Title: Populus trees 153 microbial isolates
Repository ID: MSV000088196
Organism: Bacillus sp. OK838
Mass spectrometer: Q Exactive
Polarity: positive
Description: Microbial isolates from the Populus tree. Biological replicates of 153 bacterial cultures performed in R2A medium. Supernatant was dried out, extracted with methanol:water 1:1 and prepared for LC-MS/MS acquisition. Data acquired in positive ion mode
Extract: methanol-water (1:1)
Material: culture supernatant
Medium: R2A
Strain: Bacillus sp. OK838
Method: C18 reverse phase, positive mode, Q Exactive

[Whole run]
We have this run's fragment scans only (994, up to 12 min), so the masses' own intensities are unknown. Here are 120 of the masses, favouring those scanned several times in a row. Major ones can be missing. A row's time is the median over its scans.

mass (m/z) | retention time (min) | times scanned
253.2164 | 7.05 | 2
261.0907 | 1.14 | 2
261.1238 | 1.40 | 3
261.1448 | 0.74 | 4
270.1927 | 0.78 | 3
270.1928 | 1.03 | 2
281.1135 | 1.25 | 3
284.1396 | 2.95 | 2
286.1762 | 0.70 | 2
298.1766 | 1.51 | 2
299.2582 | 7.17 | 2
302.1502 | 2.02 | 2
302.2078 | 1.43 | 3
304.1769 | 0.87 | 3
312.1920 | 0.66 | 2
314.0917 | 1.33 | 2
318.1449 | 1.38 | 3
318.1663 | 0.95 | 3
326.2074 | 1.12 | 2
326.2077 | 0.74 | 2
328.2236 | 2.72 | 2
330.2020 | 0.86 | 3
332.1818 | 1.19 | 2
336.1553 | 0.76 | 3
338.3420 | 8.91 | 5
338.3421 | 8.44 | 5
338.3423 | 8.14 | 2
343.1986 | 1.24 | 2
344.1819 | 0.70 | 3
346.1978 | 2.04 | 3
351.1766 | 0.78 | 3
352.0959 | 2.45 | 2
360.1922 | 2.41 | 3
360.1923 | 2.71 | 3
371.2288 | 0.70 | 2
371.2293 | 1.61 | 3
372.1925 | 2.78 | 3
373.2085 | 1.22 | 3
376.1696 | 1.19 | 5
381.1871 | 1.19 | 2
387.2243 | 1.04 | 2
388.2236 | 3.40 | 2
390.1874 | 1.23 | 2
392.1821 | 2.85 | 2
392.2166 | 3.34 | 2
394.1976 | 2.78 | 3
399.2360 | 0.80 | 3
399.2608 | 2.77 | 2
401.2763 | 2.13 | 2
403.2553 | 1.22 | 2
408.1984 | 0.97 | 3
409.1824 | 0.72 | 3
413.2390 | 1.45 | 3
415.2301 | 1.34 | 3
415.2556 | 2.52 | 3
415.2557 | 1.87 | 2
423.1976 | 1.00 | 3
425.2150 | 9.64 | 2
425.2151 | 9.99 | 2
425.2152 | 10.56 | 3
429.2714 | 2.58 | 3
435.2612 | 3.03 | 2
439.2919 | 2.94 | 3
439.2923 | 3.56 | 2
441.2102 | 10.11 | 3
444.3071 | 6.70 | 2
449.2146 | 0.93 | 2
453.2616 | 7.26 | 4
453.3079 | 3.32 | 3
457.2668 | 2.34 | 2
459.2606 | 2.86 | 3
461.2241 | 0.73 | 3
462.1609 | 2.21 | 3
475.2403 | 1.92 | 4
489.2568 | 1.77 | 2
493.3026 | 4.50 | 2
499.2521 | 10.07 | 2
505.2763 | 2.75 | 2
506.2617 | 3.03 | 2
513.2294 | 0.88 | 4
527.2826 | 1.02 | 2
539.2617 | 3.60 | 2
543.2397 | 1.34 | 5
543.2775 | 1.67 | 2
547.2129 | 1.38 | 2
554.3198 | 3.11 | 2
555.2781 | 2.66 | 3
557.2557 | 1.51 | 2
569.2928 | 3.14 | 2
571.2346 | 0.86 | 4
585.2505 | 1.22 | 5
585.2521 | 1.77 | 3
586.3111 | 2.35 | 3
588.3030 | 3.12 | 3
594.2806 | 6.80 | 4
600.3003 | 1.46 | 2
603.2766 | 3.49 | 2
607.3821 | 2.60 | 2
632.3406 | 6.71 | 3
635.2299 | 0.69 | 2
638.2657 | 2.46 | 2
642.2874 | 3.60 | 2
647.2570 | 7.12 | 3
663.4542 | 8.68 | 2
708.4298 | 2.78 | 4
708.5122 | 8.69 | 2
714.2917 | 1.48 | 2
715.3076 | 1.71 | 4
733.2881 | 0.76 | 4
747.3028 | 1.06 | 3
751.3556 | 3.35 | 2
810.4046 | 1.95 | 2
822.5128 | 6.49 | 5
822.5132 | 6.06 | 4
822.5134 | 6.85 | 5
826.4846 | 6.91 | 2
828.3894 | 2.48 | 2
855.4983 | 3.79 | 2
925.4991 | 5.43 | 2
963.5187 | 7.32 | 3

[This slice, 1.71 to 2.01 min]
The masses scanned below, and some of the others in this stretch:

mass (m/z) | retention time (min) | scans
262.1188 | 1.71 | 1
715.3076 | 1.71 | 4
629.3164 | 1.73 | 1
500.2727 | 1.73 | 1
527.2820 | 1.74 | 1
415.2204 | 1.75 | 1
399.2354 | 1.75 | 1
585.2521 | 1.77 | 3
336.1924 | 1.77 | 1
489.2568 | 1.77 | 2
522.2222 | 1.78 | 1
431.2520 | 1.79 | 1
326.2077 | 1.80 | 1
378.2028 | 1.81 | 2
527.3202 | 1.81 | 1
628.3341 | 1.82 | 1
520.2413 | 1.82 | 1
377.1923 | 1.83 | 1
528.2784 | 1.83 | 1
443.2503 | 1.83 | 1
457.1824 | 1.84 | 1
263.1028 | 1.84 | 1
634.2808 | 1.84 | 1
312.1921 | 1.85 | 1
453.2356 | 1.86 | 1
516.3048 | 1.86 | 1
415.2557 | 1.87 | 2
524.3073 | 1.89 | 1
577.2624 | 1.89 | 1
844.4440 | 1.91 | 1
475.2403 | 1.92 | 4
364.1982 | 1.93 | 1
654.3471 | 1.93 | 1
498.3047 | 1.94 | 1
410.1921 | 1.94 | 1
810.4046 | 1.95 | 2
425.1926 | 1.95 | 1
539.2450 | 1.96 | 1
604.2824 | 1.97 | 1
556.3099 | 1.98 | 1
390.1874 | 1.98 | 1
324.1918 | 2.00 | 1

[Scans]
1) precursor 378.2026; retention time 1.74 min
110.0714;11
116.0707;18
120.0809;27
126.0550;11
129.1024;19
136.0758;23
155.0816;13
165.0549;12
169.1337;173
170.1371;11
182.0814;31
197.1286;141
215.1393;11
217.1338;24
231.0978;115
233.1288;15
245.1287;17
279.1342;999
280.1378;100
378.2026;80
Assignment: [M+H]+ of C19H27N3O5; a weak lead is Val-Pro-Tyr, CC(C)C(N)C(=O)N1CCCC1C(=O)NC(Cc1ccc(O)cc1)C(=O)O or something close to it. Likely class: Carboxylic acids and derivatives.
Peak assignments: 169.1337: C9H17N2O+; 197.1286: C10H17N2O2+; 231.0978: C9H15N2O5+; 279.1342: C14H19N2O4+; 378.2026: precursor

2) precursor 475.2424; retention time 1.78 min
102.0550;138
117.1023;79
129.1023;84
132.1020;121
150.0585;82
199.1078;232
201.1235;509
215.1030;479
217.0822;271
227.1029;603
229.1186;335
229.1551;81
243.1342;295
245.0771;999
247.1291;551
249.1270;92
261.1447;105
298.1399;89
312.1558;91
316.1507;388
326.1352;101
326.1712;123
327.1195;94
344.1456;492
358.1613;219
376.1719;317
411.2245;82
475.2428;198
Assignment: Ion formula probably C20H35N4O9+. This scan alone may not settle the call.
Peak assignments: 102.0550: C4H8NO2+; 117.1023: C5H13N2O+; 132.1020: C6H14NO2+; 199.1078: C9H15N2O3+; 201.1235: C9H17N2O3+; 215.1030: C9H15N2O4+; 217.0822: C8H13N2O5+; 227.1029: C10H15N2O4+; 229.1186: C10H17N2O4+; 229.1551: C11H21N2O3+; 243.1342: C11H19N2O4+; 245.0771: C9H13N2O6+; 247.1291: C10H19N2O5+; 249.1270: C18H17O+; 261.1447: C11H21N2O5+; 298.1399: C13H20N3O5+; 312.1558: C14H22N3O5+; 316.1507: C13H22N3O6+; 326.1352: C14H20N3O6+; 326.1712: C15H24N3O5+; 327.1195: C14H19N2O7+; 344.1456: C14H22N3O7+; 358.1613: C15H24N3O7+; 376.1719: C15H26N3O8+; 411.2245: C19H31N4O6+; 475.2428: precursor

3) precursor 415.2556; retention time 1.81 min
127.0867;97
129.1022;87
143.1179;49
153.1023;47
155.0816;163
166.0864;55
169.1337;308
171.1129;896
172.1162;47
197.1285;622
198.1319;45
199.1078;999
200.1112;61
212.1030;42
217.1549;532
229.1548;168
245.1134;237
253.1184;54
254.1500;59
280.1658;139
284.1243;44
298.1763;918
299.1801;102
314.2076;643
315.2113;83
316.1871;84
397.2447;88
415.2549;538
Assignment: C19H35N4O6+; most likely C19H34N4O6 as [M+H]+. No structure assigned.
Peak assignments: 127.0867: C6H11N2O+; 143.1179: C7H15N2O+; 153.1023: C8H13N2O+; 155.0816: C7H11N2O2+; 166.0864: C9H12NO2+; 169.1337: C9H17N2O+; 171.1129: C8H15N2O2+; 197.1285: C10H17N2O2+; 199.1078: C9H15N2O3+; 212.1030: C9H14N3O3+; 217.1549: C10H21N2O3+; 229.1548: C11H21N2O3+; 245.1134: C10H17N2O5+; 253.1184: C12H17N2O4+; 254.1500: C12H20N3O3+; 280.1658: C14H22N3O3+; 284.1243: C12H18N3O5+; 298.1763: C14H24N3O4+; 314.2076: C15H28N3O4+; 316.1871: C14H26N3O5+; 397.2447: C19H33N4O5+; 415.2549: precursor
Possible structures for C19H34N4O6 [M+H]+ (probability): CC(C)C(NC(=O)C(NC(=O)C1CCCN1C(=O)C(N)C(C)O)C(C)C)C(=O)O (in silico), p=18%; not listed, p=82%

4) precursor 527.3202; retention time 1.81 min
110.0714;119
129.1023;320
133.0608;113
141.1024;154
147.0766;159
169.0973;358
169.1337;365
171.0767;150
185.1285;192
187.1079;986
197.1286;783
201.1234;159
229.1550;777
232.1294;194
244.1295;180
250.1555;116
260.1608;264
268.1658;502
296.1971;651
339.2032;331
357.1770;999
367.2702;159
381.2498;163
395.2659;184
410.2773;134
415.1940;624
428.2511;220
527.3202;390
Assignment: Small ions: 171.0767 C7H11N2O3+, 169.1337 C9H17N2O+, 169.0973 C8H13N2O2+, 147.0766 C5H11N2O3+, 141.1024 C7H13N2O+, 110.0714 C5H8N3+.

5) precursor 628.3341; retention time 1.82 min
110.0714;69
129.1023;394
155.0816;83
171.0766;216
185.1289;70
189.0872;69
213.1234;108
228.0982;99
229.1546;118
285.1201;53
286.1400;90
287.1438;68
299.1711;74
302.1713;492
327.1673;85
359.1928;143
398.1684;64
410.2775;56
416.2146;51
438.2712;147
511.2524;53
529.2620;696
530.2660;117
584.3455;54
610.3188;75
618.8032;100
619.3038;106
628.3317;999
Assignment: Ion formula probably C27H46N7O10+.
Peak assignments: 110.0714: C5H8N3+; 155.0816: C7H11N2O2+; 171.0766: C7H11N2O3+; 185.1289: C9H17N2O2+; 189.0872: C7H13N2O4+; 213.1234: C10H17N2O3+; 228.0982: C9H14N3O4+; 229.1546: C11H21N2O3+; 285.1201: C11H17N4O5+; 286.1400: C12H20N3O5+; 287.1438: C21H19O+; 302.1713: C13H24N3O5+; 327.1673: C14H23N4O5+; 398.1684: C16H24N5O7+; 410.2775: C20H36N5O4+; 416.2146: C17H30N5O7+; 529.2620: C22H37N6O9+; 610.3188: C27H44N7O9+; 628.3317: precursor

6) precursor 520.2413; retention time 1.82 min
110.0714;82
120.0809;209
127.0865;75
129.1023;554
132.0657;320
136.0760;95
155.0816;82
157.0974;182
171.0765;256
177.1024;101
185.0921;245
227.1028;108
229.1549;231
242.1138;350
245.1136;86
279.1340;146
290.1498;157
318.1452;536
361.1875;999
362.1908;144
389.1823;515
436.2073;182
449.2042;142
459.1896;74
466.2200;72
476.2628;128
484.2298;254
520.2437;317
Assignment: C24H34N5O8+; most likely C24H33N5O8 as [M+H]+. No structure assigned. Likely class: Carboxylic acids and derivatives.
Peak assignments: 110.0714: C5H8N3+; 127.0865: C6H11N2O+; 132.0657: C5H10NO3+; 136.0760: C8H10NO+; 155.0816: C7H11N2O2+; 157.0974: C7H13N2O2+; 171.0765: C7H11N2O3+; 177.1024: C10H13N2O+; 185.0921: C8H13N2O3+; 227.1028: C10H15N2O4+; 229.1549: C11H21N2O3+; 242.1138: C10H16N3O4+; 245.1136: C10H17N2O5+; 279.1340: C14H19N2O4+; 290.1498: C15H20N3O3+; 318.1452: C16H20N3O4+; 389.1823: C19H25N4O5+; 436.2073: C21H30N3O7+; 449.2042: C21H29N4O7+; 466.2200: C22H32N3O8+; 520.2437: precursor
Possible structures for C24H33N5O8 [M+H]+ (probability): CC(N)C(=O)N1CC(O)CC1C(=O)NCC(=O)NC(Cc1ccccc1)C(=O)N1CC(O)CC1C(=O)O (in silico), p=17%; not listed, p=83%

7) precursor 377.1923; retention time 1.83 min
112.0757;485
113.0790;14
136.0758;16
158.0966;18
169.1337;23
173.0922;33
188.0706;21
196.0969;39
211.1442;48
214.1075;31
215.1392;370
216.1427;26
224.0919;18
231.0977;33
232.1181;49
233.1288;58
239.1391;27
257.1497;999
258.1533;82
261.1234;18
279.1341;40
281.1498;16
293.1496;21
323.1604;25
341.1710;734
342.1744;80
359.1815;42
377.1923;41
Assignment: C16H29N2O8+; most likely C16H28N2O8 as [M+H]+. No structure assigned.
Peak assignments: 112.0757: C6H10NO+; 211.1442: C11H19N2O2+; 215.1392: C10H19N2O3+; 232.1181: C10H18NO5+; 233.1288: C13H17N2O2+; 257.1497: C12H21N2O4+; 341.1710: C16H25N2O6+; 359.1815: C16H27N2O7+; 377.1923: precursor

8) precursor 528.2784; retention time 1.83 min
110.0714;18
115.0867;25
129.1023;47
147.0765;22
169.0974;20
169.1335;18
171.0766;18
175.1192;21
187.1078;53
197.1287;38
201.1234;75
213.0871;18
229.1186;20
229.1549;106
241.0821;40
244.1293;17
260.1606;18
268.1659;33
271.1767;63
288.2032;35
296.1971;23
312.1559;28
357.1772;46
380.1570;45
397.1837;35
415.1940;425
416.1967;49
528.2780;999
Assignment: C22H38N7O8+; most likely C22H37N7O8 as [M+H]+. No structure assigned.
Peak assignments: 110.0714: C5H8N3+; 115.0867: C5H11N2O+; 147.0765: C5H11N2O3+; 169.0974: C8H13N2O2+; 169.1335: C9H17N2O+; 171.0766: C7H11N2O3+; 175.1192: C6H15N4O2+; 187.1078: C8H15N2O3+; 197.1287: C10H17N2O2+; 201.1234: C9H17N2O3+; 213.0871: C9H13N2O4+; 229.1186: C10H17N2O4+; 229.1549: C11H21N2O3+; 241.0821: C10H13N2O5+; 260.1606: C11H22N3O4+; 268.1659: C13H22N3O3+; 271.1767: C12H23N4O3+; 288.2032: C12H26N5O3+; 296.1971: C15H26N3O3+; 312.1559: C14H22N3O5+; 357.1772: C15H25N4O6+; 380.1570: C16H22N5O6+; 397.1837: C16H25N6O6+; 415.1940: C16H27N6O7+; 528.2780: precursor

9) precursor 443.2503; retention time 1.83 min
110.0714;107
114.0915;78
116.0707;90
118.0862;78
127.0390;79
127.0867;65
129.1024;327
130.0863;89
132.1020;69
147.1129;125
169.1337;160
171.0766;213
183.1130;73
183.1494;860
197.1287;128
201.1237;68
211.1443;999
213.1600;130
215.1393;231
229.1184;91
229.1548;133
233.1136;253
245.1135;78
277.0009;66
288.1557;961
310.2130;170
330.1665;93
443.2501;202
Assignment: C20H35N4O7+; most likely C20H34N4O7 as [M+H]+. No structure assigned.
Peak assignments: 110.0714: C5H8N3+; 114.0915: C6H12NO+; 116.0707: C5H10NO2+; 118.0862: C5H12NO2+; 127.0390: C6H7O3+; 127.0867: C6H11N2O+; 130.0863: C6H12NO2+; 132.1020: C6H14NO2+; 147.1129: C6H15N2O2+; 169.1337: C9H17N2O+; 171.0766: C7H11N2O3+; 183.1130: C9H15N2O2+; 183.1494: C10H19N2O+; 197.1287: C10H17N2O2+; 201.1237: C9H17N2O3+; 211.1443: C11H19N2O2+; 213.1600: C11H21N2O2+; 215.1393: C10H19N2O3+; 229.1184: C10H17N2O4+; 229.1548: C11H21N2O3+; 233.1136: C9H17N2O5+; 245.1135: C10H17N2O5+; 288.1557: C12H22N3O5+; 310.2130: C16H28N3O3+; 330.1665: C14H24N3O6+; 443.2501: precursor
Possible structures for C20H34N4O7 [M+H]+ (probability): CCC(C)C(NC(=O)C1CCCN1)C(=O)NC(C(=O)NC(CC(=O)O)C(=O)O)C(C)C (in silico), p=5%; CC(C)CC(NC(=O)C1CCCN1)C(=O)NC(C(=O)NC(CC(=O)O)C(=O)O)C(C)C (in silico), p=4%; CCC(C)C(NC(=O)C1CCCN1)C(=O)NC(CC(=O)O)C(=O)NC(C(=O)O)C(C)C (in silico), p=3%; not listed, p=88%

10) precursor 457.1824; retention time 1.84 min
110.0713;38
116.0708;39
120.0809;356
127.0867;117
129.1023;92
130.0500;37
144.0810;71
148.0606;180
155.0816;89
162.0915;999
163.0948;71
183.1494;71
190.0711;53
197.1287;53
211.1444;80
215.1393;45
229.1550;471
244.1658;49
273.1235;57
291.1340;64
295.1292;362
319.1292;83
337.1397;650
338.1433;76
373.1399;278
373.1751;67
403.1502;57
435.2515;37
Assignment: C20H29N2O10+; most likely C20H28N2O10 as [M+H]+. No structure assigned.
Peak assignments: 127.0867: C6H11N2O+; 144.0810: C10H10N+; 148.0606: C5H10NO4+; 155.0816: C7H11N2O2+; 162.0915: C10H12NO+; 183.1494: C10H19N2O+; 190.0711: C7H12NO5+; 197.1287: C10H17N2O2+; 211.1444: C11H19N2O2+; 215.1393: C10H19N2O3+; 229.1550: C11H21N2O3+; 273.1235: C15H17N2O3+; 291.1340: C15H19N2O4+; 295.1292: C14H19N2O5+; 319.1292: C16H19N2O5+; 337.1397: C16H21N2O6+; 373.1399: C19H21N2O6+; 403.1502: C20H23N2O7+

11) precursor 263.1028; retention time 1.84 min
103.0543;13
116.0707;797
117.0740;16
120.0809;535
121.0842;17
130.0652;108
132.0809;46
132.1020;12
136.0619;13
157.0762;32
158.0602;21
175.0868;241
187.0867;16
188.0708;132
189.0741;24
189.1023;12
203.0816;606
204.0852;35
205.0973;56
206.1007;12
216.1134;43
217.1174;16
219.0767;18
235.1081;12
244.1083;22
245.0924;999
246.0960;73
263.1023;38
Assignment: [M+H]+ of C13H14N2O4; a weak lead is O=C(O)CC1NC(=O)C(Cc2ccccc2)NC1=O or something close to it. Likely class: Carboxylic acids and derivatives.
Peak assignments: 116.0707: C5H10NO2+; 130.0652: C9H8N+; 132.0809: C9H10N+; 175.0868: C10H11N2O+; 188.0708: C11H10NO2+; 203.0816: C11H11N2O2+; 205.0973: C11H13N2O2+; 245.0924: C13H13N2O3+; 263.1023: precursor

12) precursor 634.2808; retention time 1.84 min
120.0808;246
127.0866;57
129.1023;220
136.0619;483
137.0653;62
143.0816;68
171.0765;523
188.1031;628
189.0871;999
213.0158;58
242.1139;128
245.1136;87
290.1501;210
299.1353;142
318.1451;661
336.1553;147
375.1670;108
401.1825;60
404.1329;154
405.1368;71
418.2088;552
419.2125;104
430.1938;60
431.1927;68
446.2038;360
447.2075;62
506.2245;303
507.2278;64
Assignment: C28H40N7O10+; most likely C28H39N7O10 as [M+H]+. No structure assigned. This scan alone may not settle the call.
Peak assignments: 127.0866: C6H11N2O+; 136.0619: C5H6N5+; 143.0816: C6H11N2O2+; 171.0765: C7H11N2O3+; 188.1031: C7H14N3O3+; 189.0871: C7H13N2O4+; 242.1139: C10H16N3O4+; 245.1136: C10H17N2O5+; 290.1501: C15H20N3O3+; 299.1353: C12H19N4O5+; 318.1451: C16H20N3O4+; 336.1553: C16H22N3O5+; 375.1670: C18H23N4O5+; 430.1938: C17H28N5O8+; 506.2245: C23H32N5O8+

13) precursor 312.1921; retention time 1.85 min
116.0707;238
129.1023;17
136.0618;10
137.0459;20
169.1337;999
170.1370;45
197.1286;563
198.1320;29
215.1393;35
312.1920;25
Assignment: [M+H]+ of C15H25N3O4; a weak lead is Pro-Val-Pro, CC(C)C(NC(=O)C1CCCN1)C(=O)N1CCCC1C(=O)O or something close to it. Likely class: Carboxylic acids and derivatives.
Peak assignments: 116.0707: C5H10NO2+; 169.1337: C9H17N2O+; 197.1286: C10H17N2O2+; 312.1920: precursor
Possible structures for C15H25N3O4 [M+H]+ (probability): Pro-Val-Pro, CC(C)C(NC(=O)C1CCCN1)C(=O)N1CCCC1C(=O)O, p=30%; Val-pro-pro, CC(C)C(N)C(=O)N1CCCC1C(=O)N1CCCC1C(=O)O, p=11%; not listed, p=59%

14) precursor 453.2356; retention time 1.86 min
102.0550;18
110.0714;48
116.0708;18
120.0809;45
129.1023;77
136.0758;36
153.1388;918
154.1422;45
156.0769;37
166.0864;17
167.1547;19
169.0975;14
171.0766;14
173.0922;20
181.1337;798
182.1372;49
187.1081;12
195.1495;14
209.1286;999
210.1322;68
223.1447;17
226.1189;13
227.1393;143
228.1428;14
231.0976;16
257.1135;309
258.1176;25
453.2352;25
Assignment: C21H33N4O7+; most likely C21H32N4O7 as [M+H]+. No structure assigned.
Peak assignments: 110.0714: C5H8N3+; 153.1388: C9H17N2+; 181.1337: C10H17N2O+; 209.1286: C11H17N2O2+; 227.1393: C11H19N2O3+; 257.1135: C11H17N2O5+; 453.2352: precursor

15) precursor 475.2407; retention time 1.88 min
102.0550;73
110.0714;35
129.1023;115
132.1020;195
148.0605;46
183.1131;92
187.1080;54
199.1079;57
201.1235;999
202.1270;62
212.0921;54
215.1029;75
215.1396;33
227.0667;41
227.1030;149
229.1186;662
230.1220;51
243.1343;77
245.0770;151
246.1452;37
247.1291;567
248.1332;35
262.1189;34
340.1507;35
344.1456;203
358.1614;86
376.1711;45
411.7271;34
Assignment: C20H35N4O9+; most likely C20H34N4O9 as [M+H]+. No structure assigned. This scan alone may not settle the call.
Peak assignments: 102.0550: C4H8NO2+; 132.1020: C6H14NO2+; 148.0605: C5H10NO4+; 183.1131: C9H15N2O2+; 187.1080: C8H15N2O3+; 199.1079: C9H15N2O3+; 201.1235: C9H17N2O3+; 212.0921: C10H14NO4+; 215.1029: C9H15N2O4+; 227.0667: C9H11N2O5+; 227.1030: C10H15N2O4+; 229.1186: C10H17N2O4+; 243.1343: C11H19N2O4+; 245.0770: C9H13N2O6+; 247.1291: C10H19N2O5+; 344.1456: C14H22N3O7+; 358.1614: C15H24N3O7+; 376.1711: C15H26N3O8+

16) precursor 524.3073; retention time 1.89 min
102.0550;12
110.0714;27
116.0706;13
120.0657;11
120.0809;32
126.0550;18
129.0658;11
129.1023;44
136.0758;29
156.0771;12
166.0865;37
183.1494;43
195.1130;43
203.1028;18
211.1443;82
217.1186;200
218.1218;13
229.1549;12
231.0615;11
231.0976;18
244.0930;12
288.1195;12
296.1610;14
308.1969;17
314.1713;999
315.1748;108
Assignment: C25H42N5O7+; most likely C25H41N5O7 as [M+H]+. No structure assigned. Likely class: Polypeptides.
Peak assignments: 183.1494: C10H19N2O+; 195.1130: C10H15N2O2+; 211.1443: C11H19N2O2+; 217.1186: C9H17N2O4+; 314.1713: C14H24N3O5+
Possible structures for C25H41N5O7 [M+H]+ (probability): CCC(C)C(NC(=O)C1CCCN1)C(=O)N1CCCC1C(=O)N1CCCC1C(=O)NC(C(=O)O)C(C)O (in silico), p=16%; CC(C)CC(NC(=O)C1CCCN1)C(=O)N1CCCC1C(=O)N1CCCC1C(=O)NC(C(=O)O)C(C)O (in silico), p=8%; not listed, p=76%

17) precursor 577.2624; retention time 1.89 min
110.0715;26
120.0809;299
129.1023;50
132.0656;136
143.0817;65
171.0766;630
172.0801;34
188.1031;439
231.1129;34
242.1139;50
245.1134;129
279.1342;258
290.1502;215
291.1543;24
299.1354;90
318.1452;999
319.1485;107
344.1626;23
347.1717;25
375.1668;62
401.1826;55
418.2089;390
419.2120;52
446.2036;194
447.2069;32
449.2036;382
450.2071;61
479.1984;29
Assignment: C26H37N6O9+; most likely C26H36N6O9 as [M+H]+. No structure assigned.
Peak assignments: 132.0656: C5H10NO3+; 143.0817: C6H11N2O2+; 171.0766: C7H11N2O3+; 188.1031: C7H14N3O3+; 242.1139: C10H16N3O4+; 245.1134: C10H17N2O5+; 279.1342: C14H19N2O4+; 290.1502: C15H20N3O3+; 299.1354: C12H19N4O5+; 318.1452: C16H20N3O4+; 446.2036: C21H28N5O6+; 449.2036: C21H29N4O7+

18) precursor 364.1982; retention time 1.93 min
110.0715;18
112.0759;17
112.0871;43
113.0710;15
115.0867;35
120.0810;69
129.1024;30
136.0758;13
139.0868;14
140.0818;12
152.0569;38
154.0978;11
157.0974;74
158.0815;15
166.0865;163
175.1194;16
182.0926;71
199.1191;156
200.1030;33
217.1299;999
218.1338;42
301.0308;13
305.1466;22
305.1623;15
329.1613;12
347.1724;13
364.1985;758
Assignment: The ion is C17H26N5O4+. Likely class: Polypeptides. May be an in-source fragment.
Peak assignments: 112.0871: C5H10N3+; 157.0974: C7H13N2O2+; 166.0865: C9H12NO2+; 182.0926: C8H12N3O2+; 199.1191: C8H15N4O2+; 217.1299: C8H17N4O3+; 364.1985: precursor

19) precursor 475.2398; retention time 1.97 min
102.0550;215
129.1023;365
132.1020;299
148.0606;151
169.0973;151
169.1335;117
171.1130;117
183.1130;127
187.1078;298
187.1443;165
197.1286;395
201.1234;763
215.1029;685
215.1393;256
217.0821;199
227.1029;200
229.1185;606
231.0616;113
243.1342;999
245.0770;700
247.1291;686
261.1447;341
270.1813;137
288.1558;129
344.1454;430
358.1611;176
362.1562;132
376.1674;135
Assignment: C20H35N4O9+; most likely C20H34N4O9 as [M+H]+. No structure assigned. Likely class: Polypeptides.
Peak assignments: 102.0550: C4H8NO2+; 132.1020: C6H14NO2+; 148.0606: C5H10NO4+; 169.0973: C8H13N2O2+; 169.1335: C9H17N2O+; 171.1130: C8H15N2O2+; 183.1130: C9H15N2O2+; 187.1078: C8H15N2O3+; 187.1443: C9H19N2O2+; 197.1286: C10H17N2O2+; 201.1234: C9H17N2O3+; 215.1029: C9H15N2O4+; 215.1393: C10H19N2O3+; 217.0821: C8H13N2O5+; 227.1029: C10H15N2O4+; 229.1185: C10H17N2O4+; 231.0616: C8H11N2O6+; 243.1342: C11H19N2O4+; 245.0770: C9H13N2O6+; 247.1291: C10H19N2O5+; 261.1447: C11H21N2O5+; 270.1813: C13H24N3O3+; 288.1558: C12H22N3O5+; 344.1454: C14H22N3O7+; 358.1611: C15H24N3O7+; 362.1562: C14H24N3O8+

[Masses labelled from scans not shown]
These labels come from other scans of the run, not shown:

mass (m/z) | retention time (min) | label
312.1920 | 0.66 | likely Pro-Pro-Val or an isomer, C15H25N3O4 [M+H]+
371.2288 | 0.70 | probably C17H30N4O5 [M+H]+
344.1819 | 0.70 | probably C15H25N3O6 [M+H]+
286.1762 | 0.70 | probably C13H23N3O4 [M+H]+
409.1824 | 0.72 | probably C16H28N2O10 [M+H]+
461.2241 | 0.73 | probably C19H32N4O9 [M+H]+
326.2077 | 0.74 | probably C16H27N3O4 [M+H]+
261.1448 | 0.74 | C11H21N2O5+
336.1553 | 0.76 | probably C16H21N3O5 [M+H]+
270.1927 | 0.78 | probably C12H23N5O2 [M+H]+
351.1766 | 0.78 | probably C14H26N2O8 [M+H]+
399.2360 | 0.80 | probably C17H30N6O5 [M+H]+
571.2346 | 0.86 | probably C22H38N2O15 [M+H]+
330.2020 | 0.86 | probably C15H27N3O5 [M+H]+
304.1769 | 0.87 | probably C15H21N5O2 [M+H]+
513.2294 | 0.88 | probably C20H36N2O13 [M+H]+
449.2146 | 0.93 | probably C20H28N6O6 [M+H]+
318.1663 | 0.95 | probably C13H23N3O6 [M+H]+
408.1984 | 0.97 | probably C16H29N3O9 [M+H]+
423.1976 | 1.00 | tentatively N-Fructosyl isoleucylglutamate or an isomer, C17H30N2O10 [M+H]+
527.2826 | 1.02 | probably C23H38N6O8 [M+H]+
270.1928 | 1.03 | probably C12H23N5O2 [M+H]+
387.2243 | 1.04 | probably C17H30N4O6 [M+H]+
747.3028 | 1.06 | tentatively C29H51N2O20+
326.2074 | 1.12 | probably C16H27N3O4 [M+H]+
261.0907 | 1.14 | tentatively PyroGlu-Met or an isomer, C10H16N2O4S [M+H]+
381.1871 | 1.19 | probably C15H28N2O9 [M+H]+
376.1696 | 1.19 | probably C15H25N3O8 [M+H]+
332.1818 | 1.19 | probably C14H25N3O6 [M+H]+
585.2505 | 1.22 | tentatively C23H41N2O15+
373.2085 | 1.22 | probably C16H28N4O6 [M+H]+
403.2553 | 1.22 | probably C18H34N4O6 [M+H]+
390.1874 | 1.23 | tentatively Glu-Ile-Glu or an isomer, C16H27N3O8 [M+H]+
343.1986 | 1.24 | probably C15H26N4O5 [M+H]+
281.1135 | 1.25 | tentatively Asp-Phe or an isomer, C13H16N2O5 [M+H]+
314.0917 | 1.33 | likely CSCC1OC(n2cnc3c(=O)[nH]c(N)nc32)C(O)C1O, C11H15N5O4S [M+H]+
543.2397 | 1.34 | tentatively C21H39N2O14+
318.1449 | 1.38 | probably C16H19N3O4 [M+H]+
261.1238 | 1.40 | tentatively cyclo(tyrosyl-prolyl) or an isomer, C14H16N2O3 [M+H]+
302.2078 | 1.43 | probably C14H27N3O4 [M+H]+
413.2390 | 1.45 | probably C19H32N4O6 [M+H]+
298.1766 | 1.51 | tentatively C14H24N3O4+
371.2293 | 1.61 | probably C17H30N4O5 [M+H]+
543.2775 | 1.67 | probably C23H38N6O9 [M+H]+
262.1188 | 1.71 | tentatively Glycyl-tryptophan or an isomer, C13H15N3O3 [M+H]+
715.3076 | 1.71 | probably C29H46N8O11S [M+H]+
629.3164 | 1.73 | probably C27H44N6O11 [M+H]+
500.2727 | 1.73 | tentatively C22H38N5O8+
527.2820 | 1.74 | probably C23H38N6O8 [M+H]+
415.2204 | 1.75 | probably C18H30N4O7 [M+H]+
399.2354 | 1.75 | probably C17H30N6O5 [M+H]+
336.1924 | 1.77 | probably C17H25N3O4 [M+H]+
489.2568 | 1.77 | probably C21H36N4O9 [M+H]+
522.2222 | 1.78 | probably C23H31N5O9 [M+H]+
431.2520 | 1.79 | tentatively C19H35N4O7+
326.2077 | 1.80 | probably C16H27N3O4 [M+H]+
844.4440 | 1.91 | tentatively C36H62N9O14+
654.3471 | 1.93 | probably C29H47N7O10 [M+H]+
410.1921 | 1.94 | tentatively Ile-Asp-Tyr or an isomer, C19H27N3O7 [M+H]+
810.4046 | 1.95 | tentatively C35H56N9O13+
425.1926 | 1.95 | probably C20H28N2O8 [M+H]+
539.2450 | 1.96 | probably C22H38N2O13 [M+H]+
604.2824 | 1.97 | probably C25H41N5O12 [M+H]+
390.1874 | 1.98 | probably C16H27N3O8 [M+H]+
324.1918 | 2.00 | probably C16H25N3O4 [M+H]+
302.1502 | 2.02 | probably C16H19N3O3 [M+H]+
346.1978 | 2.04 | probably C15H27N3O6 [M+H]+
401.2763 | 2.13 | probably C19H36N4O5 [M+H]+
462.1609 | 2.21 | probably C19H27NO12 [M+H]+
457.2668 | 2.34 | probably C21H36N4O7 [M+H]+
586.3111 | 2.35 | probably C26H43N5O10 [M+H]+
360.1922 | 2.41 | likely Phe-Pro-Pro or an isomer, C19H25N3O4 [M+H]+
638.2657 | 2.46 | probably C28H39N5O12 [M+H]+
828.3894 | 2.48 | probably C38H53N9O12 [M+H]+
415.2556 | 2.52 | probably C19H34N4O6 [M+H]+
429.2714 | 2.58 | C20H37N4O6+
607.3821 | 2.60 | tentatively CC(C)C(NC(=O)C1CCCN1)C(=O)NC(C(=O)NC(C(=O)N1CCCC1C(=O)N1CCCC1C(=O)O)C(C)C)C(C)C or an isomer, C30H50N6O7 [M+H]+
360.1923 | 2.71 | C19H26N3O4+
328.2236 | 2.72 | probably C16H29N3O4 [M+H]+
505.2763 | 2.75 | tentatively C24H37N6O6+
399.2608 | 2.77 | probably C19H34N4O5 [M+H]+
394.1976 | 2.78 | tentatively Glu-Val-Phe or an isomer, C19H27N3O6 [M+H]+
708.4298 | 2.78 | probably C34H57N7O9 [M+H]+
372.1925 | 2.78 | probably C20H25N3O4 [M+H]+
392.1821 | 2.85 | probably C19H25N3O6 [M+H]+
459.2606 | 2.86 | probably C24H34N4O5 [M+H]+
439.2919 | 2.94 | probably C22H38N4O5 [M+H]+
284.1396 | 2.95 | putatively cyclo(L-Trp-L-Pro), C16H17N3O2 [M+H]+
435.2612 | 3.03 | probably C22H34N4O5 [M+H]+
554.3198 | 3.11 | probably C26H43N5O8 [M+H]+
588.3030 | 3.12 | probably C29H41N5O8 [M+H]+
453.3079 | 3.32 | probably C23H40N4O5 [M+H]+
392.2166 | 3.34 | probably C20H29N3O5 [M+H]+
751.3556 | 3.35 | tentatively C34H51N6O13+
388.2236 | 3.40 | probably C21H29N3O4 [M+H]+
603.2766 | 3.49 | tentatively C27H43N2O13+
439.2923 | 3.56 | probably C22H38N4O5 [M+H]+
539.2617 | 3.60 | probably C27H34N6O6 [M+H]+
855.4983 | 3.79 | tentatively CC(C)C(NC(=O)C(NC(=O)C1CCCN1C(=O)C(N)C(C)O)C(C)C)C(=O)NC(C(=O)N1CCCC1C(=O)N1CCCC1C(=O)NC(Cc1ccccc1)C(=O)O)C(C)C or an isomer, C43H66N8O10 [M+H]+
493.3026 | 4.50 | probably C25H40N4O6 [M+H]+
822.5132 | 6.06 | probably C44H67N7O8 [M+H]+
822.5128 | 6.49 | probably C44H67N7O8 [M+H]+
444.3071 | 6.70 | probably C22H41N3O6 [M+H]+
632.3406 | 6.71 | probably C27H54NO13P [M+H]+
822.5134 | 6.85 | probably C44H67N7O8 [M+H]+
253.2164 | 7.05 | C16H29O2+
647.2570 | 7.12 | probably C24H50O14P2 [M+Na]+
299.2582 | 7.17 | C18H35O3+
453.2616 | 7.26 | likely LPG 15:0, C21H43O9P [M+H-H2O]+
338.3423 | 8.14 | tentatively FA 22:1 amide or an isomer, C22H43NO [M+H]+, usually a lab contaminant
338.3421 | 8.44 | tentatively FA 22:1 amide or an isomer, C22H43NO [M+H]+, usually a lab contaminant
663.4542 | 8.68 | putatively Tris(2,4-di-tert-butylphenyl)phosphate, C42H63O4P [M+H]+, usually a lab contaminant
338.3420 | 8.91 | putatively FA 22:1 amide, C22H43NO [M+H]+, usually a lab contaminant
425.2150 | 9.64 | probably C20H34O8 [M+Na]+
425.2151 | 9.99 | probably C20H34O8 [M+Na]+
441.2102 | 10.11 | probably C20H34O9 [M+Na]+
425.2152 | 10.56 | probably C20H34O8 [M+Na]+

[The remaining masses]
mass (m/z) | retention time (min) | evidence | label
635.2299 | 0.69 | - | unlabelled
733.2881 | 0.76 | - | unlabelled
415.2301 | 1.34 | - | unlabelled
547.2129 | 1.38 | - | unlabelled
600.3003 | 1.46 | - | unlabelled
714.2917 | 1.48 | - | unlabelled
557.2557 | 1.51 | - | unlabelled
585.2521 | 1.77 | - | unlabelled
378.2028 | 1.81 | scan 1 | tentatively Val-Pro-Tyr or an isomer, C19H27N3O5 [M+H]+
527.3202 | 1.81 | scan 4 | unlabelled
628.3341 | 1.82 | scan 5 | tentatively C27H46N7O10+
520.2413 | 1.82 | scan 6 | probably C24H33N5O8 [M+H]+
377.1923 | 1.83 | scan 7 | probably C16H28N2O8 [M+H]+
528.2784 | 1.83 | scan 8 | probably C22H37N7O8 [M+H]+
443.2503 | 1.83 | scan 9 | probably C20H34N4O7 [M+H]+
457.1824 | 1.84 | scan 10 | probably C20H28N2O10 [M+H]+
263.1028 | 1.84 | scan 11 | tentatively O=C(O)CC1NC(=O)C(Cc2ccccc2)NC1=O or an isomer, C13H14N2O4 [M+H]+
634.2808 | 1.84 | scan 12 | probably C28H39N7O10 [M+H]+
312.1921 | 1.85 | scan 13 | tentatively Pro-Val-Pro or an isomer, C15H25N3O4 [M+H]+
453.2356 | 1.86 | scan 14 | probably C21H32N4O7 [M+H]+
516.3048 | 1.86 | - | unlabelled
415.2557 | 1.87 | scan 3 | probably C19H34N4O6 [M+H]+
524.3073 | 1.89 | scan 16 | probably C25H41N5O7 [M+H]+
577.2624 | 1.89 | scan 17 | probably C26H36N6O9 [M+H]+
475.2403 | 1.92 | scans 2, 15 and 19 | probably C20H34N4O9 [M+H]+
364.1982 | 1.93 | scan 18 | C17H26N5O4+
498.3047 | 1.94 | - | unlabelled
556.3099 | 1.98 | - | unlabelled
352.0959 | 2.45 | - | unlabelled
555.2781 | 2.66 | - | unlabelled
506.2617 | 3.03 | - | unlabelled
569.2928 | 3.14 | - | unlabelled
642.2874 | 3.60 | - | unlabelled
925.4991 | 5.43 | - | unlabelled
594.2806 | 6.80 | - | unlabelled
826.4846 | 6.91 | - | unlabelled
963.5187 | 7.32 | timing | probably [2M+Na]+ of the molecule that gives 453.2616 (likely LPG 15:0)
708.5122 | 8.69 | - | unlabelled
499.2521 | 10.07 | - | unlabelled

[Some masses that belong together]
- At 7.26 min, 2 masses probably come from one molecule, likely LPG 15:0 (C21H43O9P): 453.2616 [M+H-H2O]+ and 963.5187 [2M+Na]+.